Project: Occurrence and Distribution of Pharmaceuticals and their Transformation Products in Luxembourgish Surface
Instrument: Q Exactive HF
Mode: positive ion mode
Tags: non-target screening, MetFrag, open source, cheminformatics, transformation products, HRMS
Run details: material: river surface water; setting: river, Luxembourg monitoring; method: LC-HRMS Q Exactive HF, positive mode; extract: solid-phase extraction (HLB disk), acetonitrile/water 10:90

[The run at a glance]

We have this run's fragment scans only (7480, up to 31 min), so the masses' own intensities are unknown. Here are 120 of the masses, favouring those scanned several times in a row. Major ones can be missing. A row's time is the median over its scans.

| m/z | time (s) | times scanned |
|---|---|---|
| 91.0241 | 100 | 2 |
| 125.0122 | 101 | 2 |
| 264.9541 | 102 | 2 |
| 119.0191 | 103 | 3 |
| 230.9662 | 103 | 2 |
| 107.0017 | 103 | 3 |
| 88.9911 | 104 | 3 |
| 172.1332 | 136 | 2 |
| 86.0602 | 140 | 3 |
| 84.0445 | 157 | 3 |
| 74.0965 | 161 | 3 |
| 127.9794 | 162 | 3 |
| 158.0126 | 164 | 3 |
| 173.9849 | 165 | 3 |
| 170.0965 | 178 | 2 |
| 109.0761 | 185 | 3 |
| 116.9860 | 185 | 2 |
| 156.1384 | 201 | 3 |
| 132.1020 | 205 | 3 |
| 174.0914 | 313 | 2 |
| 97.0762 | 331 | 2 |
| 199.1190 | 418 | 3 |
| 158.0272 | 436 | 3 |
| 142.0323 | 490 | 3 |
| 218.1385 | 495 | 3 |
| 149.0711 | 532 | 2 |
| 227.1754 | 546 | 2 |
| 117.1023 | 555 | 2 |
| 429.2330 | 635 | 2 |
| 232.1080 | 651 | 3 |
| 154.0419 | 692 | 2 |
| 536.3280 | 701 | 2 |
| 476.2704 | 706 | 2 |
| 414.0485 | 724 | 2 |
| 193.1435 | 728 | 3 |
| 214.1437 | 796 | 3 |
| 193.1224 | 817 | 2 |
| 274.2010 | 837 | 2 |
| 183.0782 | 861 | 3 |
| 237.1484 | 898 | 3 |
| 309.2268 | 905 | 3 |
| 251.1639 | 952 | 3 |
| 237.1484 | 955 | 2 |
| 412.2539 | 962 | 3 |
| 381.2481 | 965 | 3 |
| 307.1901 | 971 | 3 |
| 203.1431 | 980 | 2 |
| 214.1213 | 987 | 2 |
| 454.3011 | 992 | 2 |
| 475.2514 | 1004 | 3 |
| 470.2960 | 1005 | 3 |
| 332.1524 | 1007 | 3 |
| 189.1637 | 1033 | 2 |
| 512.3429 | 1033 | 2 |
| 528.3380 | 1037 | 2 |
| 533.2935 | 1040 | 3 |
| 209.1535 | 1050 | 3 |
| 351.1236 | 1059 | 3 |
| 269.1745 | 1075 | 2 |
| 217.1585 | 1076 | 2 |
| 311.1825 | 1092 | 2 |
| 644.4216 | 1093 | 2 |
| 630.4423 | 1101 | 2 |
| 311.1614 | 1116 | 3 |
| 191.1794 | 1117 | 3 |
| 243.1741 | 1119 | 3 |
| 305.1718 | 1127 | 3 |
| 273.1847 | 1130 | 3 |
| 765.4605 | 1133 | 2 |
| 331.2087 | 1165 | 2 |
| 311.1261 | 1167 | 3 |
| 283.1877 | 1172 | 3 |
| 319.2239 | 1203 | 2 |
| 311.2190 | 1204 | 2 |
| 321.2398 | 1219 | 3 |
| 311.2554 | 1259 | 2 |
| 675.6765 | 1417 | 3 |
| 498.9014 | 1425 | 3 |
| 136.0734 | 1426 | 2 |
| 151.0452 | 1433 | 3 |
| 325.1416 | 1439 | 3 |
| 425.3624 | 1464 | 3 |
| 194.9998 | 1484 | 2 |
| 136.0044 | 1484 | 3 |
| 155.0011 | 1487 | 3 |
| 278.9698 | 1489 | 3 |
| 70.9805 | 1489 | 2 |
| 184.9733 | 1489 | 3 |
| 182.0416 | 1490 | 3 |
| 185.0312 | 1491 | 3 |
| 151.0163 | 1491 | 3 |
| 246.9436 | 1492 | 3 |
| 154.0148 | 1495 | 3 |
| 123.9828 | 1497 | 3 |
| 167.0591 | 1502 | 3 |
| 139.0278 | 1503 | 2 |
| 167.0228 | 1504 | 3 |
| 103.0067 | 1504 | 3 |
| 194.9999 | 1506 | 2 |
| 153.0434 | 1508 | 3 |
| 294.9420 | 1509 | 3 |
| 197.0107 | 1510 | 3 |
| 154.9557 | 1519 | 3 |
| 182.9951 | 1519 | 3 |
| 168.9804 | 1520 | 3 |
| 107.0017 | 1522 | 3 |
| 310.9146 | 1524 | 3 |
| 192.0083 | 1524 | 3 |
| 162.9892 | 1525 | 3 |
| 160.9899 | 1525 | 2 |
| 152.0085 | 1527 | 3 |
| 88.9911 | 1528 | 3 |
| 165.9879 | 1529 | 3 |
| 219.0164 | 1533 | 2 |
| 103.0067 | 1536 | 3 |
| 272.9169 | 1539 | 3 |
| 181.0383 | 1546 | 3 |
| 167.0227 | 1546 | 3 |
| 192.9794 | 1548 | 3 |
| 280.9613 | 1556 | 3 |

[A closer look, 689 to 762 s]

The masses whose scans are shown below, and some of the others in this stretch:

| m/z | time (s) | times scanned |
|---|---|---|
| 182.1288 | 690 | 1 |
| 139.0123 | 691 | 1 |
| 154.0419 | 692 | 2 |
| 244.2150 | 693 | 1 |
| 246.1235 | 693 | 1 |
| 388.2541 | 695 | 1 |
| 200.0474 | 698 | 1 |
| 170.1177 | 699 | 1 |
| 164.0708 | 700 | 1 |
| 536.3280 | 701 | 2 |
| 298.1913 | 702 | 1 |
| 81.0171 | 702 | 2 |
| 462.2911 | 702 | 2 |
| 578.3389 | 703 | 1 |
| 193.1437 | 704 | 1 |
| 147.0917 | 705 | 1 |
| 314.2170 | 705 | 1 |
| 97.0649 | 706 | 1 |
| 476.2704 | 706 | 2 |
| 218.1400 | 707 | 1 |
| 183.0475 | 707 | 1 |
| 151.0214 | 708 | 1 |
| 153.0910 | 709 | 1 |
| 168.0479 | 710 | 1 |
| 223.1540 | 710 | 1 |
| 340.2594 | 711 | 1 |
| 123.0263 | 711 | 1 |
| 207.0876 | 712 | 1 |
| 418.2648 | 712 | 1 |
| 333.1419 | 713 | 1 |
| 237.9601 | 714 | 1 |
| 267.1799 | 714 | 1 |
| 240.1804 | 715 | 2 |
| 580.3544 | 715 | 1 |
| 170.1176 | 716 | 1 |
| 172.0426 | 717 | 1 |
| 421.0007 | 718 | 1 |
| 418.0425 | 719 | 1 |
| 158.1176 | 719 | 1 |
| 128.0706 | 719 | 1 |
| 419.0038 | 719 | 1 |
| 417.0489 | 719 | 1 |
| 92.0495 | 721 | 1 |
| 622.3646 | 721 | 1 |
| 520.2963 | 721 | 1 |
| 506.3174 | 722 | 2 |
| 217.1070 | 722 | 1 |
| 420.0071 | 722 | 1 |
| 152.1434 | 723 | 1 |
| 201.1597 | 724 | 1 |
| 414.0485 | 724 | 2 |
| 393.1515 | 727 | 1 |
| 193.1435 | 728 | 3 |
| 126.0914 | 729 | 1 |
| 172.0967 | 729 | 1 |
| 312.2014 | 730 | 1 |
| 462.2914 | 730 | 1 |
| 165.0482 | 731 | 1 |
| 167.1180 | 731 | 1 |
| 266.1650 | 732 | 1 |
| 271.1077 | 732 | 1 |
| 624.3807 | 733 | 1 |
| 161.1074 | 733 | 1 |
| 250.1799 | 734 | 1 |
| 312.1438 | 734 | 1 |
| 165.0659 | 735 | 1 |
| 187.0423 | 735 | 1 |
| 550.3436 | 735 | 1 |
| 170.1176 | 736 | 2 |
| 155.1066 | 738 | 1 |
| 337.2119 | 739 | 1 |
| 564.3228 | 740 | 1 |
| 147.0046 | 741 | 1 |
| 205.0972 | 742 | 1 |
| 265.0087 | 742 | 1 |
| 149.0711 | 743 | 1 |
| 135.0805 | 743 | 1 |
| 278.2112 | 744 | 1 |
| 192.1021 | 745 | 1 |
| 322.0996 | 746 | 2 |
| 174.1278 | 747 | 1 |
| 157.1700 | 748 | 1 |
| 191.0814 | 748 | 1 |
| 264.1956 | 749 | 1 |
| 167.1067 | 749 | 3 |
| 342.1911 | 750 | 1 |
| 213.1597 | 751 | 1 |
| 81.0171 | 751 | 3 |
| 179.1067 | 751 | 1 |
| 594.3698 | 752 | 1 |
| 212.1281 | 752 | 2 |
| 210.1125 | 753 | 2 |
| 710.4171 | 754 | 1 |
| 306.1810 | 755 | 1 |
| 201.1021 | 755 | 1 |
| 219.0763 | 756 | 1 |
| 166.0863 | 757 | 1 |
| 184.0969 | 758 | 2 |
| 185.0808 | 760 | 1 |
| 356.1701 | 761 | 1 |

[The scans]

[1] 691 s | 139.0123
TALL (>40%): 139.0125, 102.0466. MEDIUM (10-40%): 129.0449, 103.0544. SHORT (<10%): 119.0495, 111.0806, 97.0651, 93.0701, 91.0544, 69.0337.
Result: Unassigned.

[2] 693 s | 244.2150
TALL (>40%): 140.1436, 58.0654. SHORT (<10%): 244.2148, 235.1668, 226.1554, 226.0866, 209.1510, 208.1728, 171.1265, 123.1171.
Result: No confident match or formula.

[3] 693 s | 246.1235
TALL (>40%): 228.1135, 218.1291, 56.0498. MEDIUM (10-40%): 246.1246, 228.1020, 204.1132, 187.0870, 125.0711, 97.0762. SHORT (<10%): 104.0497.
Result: Losses from the precursor: H2O to 228.1135, CO to 218.1291, C2H2O to 204.1132. Assigned ions: 218.1291 C12H16N3O+, 56.0498 C3H6N+. [M+H]+ of C13H15N3O2; best candidate, uncertain: 4-Acetamidoantipyrine, CC(=O)Nc1c(C)n(C)n(-c2ccccc2)c1=O. Estimated probability 0.58.
Ranked candidates for C13H15N3O2 [M+H]+:
0.58 4-Acetamidoantipyrine, CC(=O)Nc1c(C)n(C)n(-c2ccccc2)c1=O
0.04 Cc1c(N(C)C=O)c(=O)n(-c2ccccc2)n1C
0.38 something else

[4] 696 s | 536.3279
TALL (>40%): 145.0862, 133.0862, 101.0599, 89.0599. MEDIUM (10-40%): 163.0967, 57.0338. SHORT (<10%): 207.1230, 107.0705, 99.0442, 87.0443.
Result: Fragments: 163.0967 C7H15O4+, 145.0862 C7H13O3+, 133.0862 C6H13O3+, 101.0599 C5H9O2+, 89.0599 C4H9O2+, 57.0338 C3H5O+. Ion C22H50NO13+, likely [M+NH4]+ of C22H46O13; structure open. Estimated probability 0.87.
Ranked candidates for C22H46O13 [M+NH4]+:
0.09 OCCOCCOCCOCCOCC(O)COCC(O)COCCOCCOCCOCCO (in silico)
0.05 OCCOCCOCCOCC(O)COCCOCCOCC(O)COCCOCCOCCO (in silico)
0.03 OCCOCC(COCCO)(COCCO)COCC(COCCO)(COCCO)COCCO
0.83 something else

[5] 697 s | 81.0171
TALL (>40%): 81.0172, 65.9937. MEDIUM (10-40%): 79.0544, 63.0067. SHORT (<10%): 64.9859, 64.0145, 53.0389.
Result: Losses from the precursor: H2O to 63.0067.

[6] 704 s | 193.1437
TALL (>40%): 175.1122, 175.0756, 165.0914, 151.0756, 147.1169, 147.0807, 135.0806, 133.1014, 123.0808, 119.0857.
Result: Ion formula C9H21O4+; adduct and structure open. This scan alone may not settle the call.

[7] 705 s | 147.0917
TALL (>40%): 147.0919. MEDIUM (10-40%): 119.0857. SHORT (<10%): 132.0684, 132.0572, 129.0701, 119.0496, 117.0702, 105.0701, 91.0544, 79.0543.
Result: Ion C9H11N2+, likely [M+H]+ of C9H10N2; structure open.

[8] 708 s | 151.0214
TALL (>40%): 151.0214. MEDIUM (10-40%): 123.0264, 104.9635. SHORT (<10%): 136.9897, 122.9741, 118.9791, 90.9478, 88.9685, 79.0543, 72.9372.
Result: Losses from the precursor: CO to 123.0264. Fragments with one fitting formula: 79.0543 C6H7+.

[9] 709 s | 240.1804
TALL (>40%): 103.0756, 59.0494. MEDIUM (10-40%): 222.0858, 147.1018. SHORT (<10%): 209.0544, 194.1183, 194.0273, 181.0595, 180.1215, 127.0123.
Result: [M+NH4]+ of C10H22O5; best candidate, uncertain: Tetraglyme, COCCOCCOCCOCCOC. This scan alone may not settle the call. Estimated probability 0.57.
Ranked candidates for C10H22O5 [M+NH4]+:
0.57 Tetraglyme, COCCOCCOCCOCCOC
0.43 something else

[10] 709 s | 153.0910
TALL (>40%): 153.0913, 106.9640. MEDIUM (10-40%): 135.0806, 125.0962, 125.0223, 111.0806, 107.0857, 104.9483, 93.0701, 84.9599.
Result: Losses from the precursor: H2O to 135.0806, C2H2O to 111.0806, CH2O2 to 107.0857, C2H4O2 to 93.0701. Assigned ions: 135.0806 C9H11O+, 111.0806 C7H11O+, 107.0857 C8H11+, 93.0701 C7H9+. Ion formula C9H13O2+; adduct and structure open. Estimated probability 0.96.

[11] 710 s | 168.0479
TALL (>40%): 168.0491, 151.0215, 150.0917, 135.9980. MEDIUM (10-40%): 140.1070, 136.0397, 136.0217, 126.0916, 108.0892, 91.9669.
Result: Losses from the precursor: NH3 to 151.0215, CH4O to 136.0217. Peaks explained: 151.0215 C8H7OS+, 136.0217 C7H6NS+. Ion formula probably C8H10NOS+.

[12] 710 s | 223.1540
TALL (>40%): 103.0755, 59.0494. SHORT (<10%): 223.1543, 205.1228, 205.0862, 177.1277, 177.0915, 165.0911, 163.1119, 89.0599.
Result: Elutes with scan 9, and the two masses fit one molecule, C10H22O5, as [M+NH4]+ there and [M+H]+ here. [M+H]+ of C10H22O5; best candidate, uncertain: Tetraglyme, COCCOCCOCCOCCOC. Estimated probability 0.64. Class: Organooxygen compounds.
Ranked candidates for C10H22O5 [M+H]+:
0.64 Tetraglyme, COCCOCCOCCOCCOC
0.36 something else

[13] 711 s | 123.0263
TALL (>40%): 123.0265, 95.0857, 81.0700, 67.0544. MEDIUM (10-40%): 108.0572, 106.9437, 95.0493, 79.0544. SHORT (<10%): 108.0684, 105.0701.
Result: Unknown.

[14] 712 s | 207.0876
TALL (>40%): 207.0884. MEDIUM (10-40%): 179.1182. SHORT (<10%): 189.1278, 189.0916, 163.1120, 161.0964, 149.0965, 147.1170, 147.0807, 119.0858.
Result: Fragments with one fitting formula: 149.0965 C10H13O+.

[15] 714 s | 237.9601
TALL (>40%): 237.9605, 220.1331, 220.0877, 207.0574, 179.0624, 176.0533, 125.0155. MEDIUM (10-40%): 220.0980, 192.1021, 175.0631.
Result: Ion formula C7H5NNaO3S2+; adduct and structure open. Another ion of the same compound would help confirm this.

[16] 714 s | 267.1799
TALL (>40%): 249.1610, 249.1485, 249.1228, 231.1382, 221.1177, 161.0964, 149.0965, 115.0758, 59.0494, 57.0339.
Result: Ion formula probably C12H27O6+. This scan alone may not settle the call.

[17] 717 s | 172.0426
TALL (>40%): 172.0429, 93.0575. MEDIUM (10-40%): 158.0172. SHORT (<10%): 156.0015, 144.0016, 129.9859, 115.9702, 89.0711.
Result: Ion C7H10NO2S+, likely [M+H]+ of C7H9NO2S; structure open. Estimated probability 0.83.
Ranked candidates for C7H9NO2S [M+H]+:
0.10 4-(methylsulfonyl)aniline, CS(=O)(=O)c1ccc(N)cc1
0.90 something else

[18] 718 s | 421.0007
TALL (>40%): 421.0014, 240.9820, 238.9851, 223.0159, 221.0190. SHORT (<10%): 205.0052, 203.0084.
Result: Candidate ion formulas, none certain: C13H13N2O10S2+ 0.09.

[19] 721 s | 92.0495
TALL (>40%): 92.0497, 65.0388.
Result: Losses from the precursor: HCN to 65.0388. Ion formula C6H6N+; adduct and structure open. This scan alone may not settle the call. Estimated probability 0.95.

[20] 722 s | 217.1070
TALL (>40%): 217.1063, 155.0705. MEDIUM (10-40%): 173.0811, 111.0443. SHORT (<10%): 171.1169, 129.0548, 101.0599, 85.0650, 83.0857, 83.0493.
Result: [M+H]+ of C10H16O5; a weak lead is Lactone G (AA-DEG), O=C1CCCCC(=O)OCCOCCO1 or something close to it. Estimated probability 0.60.
Ranked candidates for C10H16O5 [M+H]+:
0.46 Lactone G (AA-DEG), O=C1CCCCC(=O)OCCOCCO1
0.54 something else

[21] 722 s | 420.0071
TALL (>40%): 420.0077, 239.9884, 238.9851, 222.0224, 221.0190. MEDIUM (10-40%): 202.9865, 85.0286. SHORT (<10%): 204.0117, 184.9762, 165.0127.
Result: [M+Na]+ of C12H19Cl3O8; probably Sucralose, OCC1OC(OC2(CCl)OC(CCl)C(O)C2O)C(O)C(O)C1Cl or a near isomer. Estimated probability 0.75. Class: Organooxygen compounds. What was isolated is the M+1 isotope of that ion.

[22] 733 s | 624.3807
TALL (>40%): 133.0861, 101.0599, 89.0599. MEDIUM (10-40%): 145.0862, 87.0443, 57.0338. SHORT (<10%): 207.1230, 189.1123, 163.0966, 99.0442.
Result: Assigned ions: 145.0862 C7H13O3+, 133.0861 C6H13O3+, 101.0599 C5H9O2+, 89.0599 C4H9O2+, 87.0443 C4H7O2+, 57.0338 C3H5O+. Ion C26H58NO15+, likely [M+NH4]+ of C26H54O15; structure open. Estimated probability 0.96.

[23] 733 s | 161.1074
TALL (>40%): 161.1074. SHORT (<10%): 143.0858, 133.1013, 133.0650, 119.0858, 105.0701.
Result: Assigned ions: 119.0858 C9H11+, 105.0701 C8H9+. Ion C10H13N2+, likely [M+H]+ of C10H12N2; structure open.

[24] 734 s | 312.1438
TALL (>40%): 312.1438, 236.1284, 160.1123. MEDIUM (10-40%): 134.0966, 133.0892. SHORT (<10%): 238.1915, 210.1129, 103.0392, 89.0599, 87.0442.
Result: Fragments: 236.1284 C13H18NO3+, 210.1129 C11H16NO3+, 160.1123 C11H14N+, 134.0966 C9H12N+. Ion C15H22NO6+, likely [M+H]+ of C15H21NO6; structure open. Estimated probability 0.93.
Ranked candidates for C15H21NO6 [M+H]+:
0.06 Cc1cccc(N(CCOCC(=O)O)CCOCC(=O)O)c1 (in silico)
0.03 Cc1ccc(N(CCOCC(=O)O)CCOCC(=O)O)cc1 (in silico)
0.03 COC(=O)OCCN(CCOC(=O)OC)c1cccc(C)c1
0.88 something else

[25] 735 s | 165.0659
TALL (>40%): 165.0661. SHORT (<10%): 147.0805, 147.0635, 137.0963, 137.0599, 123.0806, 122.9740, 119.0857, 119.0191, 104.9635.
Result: Unassigned.

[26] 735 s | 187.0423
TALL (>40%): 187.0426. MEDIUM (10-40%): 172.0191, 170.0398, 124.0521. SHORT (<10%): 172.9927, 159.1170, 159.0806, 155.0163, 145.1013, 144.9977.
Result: Ion C8H11O3S+, likely [M+H]+ of C8H10O3S; structure open. Estimated probability 0.95. Class: Phenols.
Ranked candidates for C8H10O3S [M+H]+:
0.16 COc1cc([S+](C)[O-])ccc1O (in silico)
0.84 something else

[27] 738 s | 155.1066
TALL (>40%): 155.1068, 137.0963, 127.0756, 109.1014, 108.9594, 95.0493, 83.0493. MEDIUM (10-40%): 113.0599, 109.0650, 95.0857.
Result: Fragment formulas: 137.0963 C9H13O+, 109.1014 C8H13+, 95.0493 C6H7O+, 83.0493 C5H7O+. Ion formula C9H15O2+; adduct and structure open. Estimated probability 1.00.

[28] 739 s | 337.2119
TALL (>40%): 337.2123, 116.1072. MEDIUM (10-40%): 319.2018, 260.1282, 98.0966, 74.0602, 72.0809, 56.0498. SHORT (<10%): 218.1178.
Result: Peaks explained: 116.1072 C6H14NO+, 98.0966 C6H12N+. Acebutolol, C18H28N2O4, [M+H]+, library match (level 2). SMILES CCCC(=O)Nc1ccc(OCC(O)CNC(C)C)c(C(C)=O)c1 Regioisomers cannot be ruled out by MS2.

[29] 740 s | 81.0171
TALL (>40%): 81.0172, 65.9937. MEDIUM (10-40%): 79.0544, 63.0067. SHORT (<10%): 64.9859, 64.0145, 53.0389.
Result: Losses from the precursor: H2O to 63.0067.

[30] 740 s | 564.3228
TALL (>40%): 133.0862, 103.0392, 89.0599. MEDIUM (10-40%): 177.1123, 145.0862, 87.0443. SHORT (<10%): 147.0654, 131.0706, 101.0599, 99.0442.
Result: Fragments: 133.0862 C6H13O3+, 103.0392 C4H7O3+, 89.0599 C4H9O2+. Ion C23H50NO14+, likely [M+NH4]+ of C23H46O14; structure open. Estimated probability 0.99.

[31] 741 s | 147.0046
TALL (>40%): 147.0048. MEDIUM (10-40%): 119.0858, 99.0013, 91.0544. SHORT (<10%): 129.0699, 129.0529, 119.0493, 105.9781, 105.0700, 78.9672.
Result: Losses from the precursor: CH4S to 99.0013. Fragment formulas: 105.9781 C2H4NS2+, 99.0013 C3H3N2S+, 78.9672 CH3S2+. Ion formula C4H7N2S2+; adduct and structure open.

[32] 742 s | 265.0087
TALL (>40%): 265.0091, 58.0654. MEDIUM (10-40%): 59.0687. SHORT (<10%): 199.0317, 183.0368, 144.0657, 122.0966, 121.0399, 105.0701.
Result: Fragments with one fitting formula: 58.0654 C3H8N+.

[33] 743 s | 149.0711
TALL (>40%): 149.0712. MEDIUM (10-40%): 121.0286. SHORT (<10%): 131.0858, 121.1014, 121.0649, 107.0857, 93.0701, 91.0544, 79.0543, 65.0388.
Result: Fragments: 93.0701 C7H9+, 91.0544 C7H7+. Ion formula C8H9N2O+; adduct and structure open.

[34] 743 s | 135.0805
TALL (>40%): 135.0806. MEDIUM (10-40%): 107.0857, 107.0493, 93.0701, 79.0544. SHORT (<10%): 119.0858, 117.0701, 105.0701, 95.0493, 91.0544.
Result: Assigned ions: 107.0857 C8H11+, 107.0493 C7H7O+, 93.0701 C7H9+, 79.0544 C6H7+. Ion formula C9H11O+; adduct and structure open. Estimated probability 1.00.

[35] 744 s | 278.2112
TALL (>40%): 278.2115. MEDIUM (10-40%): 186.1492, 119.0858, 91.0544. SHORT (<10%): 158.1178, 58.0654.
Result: Peaks explained: 186.1492 C10H20NO2+, 119.0858 C9H11+, 91.0544 C7H7+. Ion formula C17H28NO2+; adduct and structure open. Estimated probability 0.99.
Ranked candidates for C17H28NO2 [M]+:
0.17 C[N+](C)(CCCCCCCC(=O)O)Cc1ccccc1 (in silico)
0.83 something else

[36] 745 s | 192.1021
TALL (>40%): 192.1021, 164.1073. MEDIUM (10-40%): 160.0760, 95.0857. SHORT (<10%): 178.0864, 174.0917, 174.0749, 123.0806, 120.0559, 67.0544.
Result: Fragment formulas: 164.1073 C10H14NO+, 160.0760 C10H10NO+, 95.0857 C7H11+. Ion formula C11H14NO2+; adduct and structure open. Estimated probability 0.98.

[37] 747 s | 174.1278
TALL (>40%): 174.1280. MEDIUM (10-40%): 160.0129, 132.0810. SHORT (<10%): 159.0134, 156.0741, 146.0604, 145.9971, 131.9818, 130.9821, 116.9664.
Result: Losses from the precursor: C3H6 to 132.0810. Ion formula C12H16N+; adduct and structure open. This scan alone may not settle the call.

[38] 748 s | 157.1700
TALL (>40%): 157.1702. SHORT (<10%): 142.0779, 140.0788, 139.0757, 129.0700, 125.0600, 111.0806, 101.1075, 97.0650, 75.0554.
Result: Losses from the precursor: C4H8 to 101.1075. Fragments with one fitting formula: 101.1075 C5H13N2+.

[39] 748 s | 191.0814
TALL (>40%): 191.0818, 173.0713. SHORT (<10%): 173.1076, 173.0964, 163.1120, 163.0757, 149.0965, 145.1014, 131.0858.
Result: Ion C10H11N2O2+, likely [M+H]+ of C10H10N2O2; structure open. Estimated probability 0.90.
Ranked candidates for C10H10N2O2 [M+H]+:
0.12 2-[(1S)-1-hydroxyethyl]-1H-quinazolin-4-one, CC(O)c1nc(O)c2ccccc2n1
0.06 O=c1[nH]c2cccc3c2n1CCC3O
0.04 2-hydroxy-2,3-dihydro-1H-pyrazolo[1,2-a]indazol-5-one, O=c1c2ccccc2n2n1CC(O)C2
0.78 something else

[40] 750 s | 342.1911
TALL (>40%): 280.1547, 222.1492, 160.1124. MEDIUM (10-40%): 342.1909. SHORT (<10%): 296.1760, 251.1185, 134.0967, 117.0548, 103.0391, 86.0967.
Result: Assigned ions: 222.1492 C13H20NO2+, 160.1124 C11H14N+. Ion formula probably C17H28NO6+. Estimated probability 0.67.

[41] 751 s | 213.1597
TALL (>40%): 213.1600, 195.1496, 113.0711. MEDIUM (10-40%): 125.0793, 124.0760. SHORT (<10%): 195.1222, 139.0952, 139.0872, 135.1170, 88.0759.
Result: Assigned ions: 195.1496 C11H19N2O+, 124.0760 C7H10NO+, 113.0711 C5H9N2O+. Ion formula C11H21N2O2+; adduct and structure open. Estimated probability 1.00.

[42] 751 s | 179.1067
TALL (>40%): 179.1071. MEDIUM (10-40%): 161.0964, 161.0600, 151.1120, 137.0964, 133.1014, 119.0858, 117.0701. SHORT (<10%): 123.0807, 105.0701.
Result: Fragments: 161.0964 C11H13O+, 133.1014 C10H13+. Ion formula C11H15O2+; adduct and structure open. Estimated probability 1.00.

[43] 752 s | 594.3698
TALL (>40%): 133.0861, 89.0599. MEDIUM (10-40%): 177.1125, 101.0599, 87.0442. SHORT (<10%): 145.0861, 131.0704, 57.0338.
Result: Peaks explained: 177.1125 C8H17O4+, 145.0861 C7H13O3+, 133.0861 C6H13O3+, 101.0599 C5H9O2+, 89.0599 C4H9O2+, 87.0442 C4H7O2+. Ion C25H56NO14+, likely [M+NH4]+ of C25H52O14; structure open. Estimated probability 0.97.
Ranked candidates for C25H52O14 [M+NH4]+:
0.07 OCCOCCOCCOCCOCCOCCOCC(O)COCCOCCOCCOCCOCCO (in silico)
0.05 OCCOCCOCCOCCOCCOCCOCCOCCOCCOCCOCCOCC(O)CO (in silico)
0.04 COC(O)COCCOCCOCCOCCOCCOCCOCCOCCOCCOCCOCCO
0.03 OCCOCCOCCOCCOCCOCCOCCOCC(O)COCCOCCOCCOCCO (in silico)
0.81 something else

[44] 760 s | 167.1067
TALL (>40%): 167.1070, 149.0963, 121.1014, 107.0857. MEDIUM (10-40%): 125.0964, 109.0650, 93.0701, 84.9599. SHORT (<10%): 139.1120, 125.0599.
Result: Assigned ions: 149.0963 C10H13O+, 121.1014 C9H13+, 109.0650 C7H9O+, 107.0857 C8H11+. Ion formula C10H15O2+; adduct and structure open. Estimated probability 1.00.

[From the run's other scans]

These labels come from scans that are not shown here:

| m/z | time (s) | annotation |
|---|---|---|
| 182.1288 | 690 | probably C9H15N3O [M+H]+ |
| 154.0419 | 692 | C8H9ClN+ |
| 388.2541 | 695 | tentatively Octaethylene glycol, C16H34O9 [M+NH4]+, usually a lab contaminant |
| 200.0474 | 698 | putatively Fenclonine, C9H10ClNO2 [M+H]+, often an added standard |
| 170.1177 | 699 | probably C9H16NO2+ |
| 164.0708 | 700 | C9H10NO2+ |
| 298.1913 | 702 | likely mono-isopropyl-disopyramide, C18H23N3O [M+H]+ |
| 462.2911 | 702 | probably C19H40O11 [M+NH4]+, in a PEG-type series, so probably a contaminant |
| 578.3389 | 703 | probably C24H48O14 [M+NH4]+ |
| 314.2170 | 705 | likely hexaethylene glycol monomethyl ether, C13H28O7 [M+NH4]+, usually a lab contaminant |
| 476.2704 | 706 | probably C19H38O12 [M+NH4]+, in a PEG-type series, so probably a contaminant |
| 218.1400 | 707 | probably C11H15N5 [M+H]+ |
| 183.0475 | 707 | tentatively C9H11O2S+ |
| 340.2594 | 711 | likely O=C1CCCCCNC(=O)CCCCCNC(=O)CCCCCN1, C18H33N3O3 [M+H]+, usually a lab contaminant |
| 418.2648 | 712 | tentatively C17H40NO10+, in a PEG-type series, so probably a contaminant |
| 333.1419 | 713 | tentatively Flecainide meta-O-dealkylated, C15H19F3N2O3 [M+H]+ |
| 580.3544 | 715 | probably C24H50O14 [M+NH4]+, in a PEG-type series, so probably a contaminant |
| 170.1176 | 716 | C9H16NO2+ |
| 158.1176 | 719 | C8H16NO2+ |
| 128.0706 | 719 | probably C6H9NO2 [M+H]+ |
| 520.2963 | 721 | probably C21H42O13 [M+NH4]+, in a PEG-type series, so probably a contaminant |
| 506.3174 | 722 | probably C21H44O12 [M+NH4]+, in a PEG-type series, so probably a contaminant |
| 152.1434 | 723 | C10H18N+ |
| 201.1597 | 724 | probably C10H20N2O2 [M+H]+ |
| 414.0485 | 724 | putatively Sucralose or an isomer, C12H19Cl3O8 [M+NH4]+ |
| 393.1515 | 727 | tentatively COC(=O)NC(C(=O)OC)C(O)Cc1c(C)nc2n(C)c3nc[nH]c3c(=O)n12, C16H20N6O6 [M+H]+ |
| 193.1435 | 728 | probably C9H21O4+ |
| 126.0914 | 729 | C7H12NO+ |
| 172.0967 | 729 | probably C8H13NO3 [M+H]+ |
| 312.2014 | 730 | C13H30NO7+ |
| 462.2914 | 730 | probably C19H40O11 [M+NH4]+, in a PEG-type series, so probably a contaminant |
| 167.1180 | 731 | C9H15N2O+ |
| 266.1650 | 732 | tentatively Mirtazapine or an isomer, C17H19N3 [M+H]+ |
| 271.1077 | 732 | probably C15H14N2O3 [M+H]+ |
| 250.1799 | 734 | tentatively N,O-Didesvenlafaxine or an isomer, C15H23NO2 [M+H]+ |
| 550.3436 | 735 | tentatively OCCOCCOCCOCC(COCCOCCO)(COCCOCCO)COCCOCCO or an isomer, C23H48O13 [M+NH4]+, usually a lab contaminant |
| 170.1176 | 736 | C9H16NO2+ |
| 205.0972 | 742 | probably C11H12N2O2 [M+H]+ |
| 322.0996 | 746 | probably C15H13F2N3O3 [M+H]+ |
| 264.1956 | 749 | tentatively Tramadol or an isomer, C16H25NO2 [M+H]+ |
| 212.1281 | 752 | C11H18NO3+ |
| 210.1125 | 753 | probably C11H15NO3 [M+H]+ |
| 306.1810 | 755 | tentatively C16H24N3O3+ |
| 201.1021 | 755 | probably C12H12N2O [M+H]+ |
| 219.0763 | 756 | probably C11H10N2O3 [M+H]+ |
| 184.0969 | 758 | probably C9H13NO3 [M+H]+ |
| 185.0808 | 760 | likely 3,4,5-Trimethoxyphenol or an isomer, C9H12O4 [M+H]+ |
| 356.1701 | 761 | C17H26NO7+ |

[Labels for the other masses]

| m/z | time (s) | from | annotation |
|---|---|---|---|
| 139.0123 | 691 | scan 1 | no label |
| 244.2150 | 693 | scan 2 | no label |
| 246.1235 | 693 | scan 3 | tentatively 4-Acetamidoantipyrine, C13H15N3O2 [M+H]+ |
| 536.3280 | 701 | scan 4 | probably C22H46O13 [M+NH4]+, in a PEG-type series, so probably a contaminant |
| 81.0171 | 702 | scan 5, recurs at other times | no label (perhaps background, or a peak's tail) |
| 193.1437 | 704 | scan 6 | probably C9H21O4+ |
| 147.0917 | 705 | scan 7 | probably C9H10N2 [M+H]+ |
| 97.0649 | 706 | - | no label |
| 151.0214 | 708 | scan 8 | no label |
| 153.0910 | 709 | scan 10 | C9H13O2+ |
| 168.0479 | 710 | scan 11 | tentatively C8H10NOS+ |
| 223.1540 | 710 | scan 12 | tentatively Tetraglyme, C10H22O5 [M+H]+, usually a lab contaminant |
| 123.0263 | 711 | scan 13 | no label |
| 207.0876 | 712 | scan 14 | no label |
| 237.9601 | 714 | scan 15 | probably C7H5NNaO3S2+ |
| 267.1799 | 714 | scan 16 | tentatively C12H27O6+ |
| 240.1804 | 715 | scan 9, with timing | probably [M+NH4]+ of the molecule that gives 223.1540 (tentatively Tetraglyme), usually a lab contaminant |
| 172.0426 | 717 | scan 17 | probably C7H9NO2S [M+H]+ |
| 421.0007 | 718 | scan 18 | no label |
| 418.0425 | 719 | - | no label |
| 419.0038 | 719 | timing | probably [M+Na]+ of the molecule that gives 414.0485 (putatively Sucralose or an isomer) |
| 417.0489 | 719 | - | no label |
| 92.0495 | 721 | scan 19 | probably C6H6N+ |
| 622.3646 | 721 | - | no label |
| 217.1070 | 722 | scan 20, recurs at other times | tentatively Lactone G (AA-DEG) or an isomer, C10H16O5 [M+H]+, usually a lab contaminant (perhaps background, or a peak's tail) |
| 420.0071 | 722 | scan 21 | perhaps an isotope peak of C12H19Cl3NaO8+ |
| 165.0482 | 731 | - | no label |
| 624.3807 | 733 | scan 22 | probably C26H54O15 [M+NH4]+, in a PEG-type series, so probably a contaminant |
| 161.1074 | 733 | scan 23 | probably C10H12N2 [M+H]+ |
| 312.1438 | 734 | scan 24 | probably C15H21NO6 [M+H]+ |
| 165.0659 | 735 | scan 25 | no label |
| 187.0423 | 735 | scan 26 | probably C8H10O3S [M+H]+ |
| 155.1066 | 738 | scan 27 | C9H15O2+ |
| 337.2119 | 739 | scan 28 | putatively Acebutolol, C18H28N2O4 [M+H]+ |
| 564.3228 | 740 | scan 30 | probably C23H46O14 [M+NH4]+, in a PEG-type series, so probably a contaminant |
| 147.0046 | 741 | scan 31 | probably C4H7N2S2+ |
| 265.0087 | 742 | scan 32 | no label |
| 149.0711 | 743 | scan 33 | probably C8H9N2O+ |
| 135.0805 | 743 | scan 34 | C9H11O+ |
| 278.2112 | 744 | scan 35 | C17H28NO2+ |
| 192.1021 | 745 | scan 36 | C11H14NO2+ |
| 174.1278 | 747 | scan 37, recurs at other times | probably C12H16N+ (perhaps background, or a peak's tail) |
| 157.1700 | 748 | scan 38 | no label |
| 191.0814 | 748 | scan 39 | probably C10H10N2O2 [M+H]+ |
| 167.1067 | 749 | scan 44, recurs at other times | C10H15O2+ (perhaps background, or a peak's tail) |
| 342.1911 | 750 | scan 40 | tentatively C17H28NO6+ |
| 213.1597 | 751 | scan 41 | C11H21N2O2+ |
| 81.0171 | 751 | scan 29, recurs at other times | no label (perhaps background, or a peak's tail) |
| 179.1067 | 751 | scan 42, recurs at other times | C11H15O2+ (perhaps background, or a peak's tail) |
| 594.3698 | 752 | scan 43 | probably C25H52O14 [M+NH4]+, in a PEG-type series, so probably a contaminant |
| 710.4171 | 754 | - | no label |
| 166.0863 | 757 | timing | probably [M+H-H2O]+ of the molecule that gives 184.0969 (C9H13NO3) |

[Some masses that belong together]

- At 710 s, 2 masses probably come from one molecule, tentatively Tetraglyme (C10H22O5), usually a lab contaminant: 223.1540 [M+H]+ and 240.1804 [M+NH4]+.
- At 724 s, 2 masses probably come from one molecule, putatively Sucralose or an isomer (C12H19Cl3O8): 414.0485 [M+NH4]+ and 419.0038 [M+Na]+.
- At 758 s, 2 masses probably come from one molecule, C9H13NO3: 184.0969 [M+H]+ and 166.0863 [M+H-H2O]+.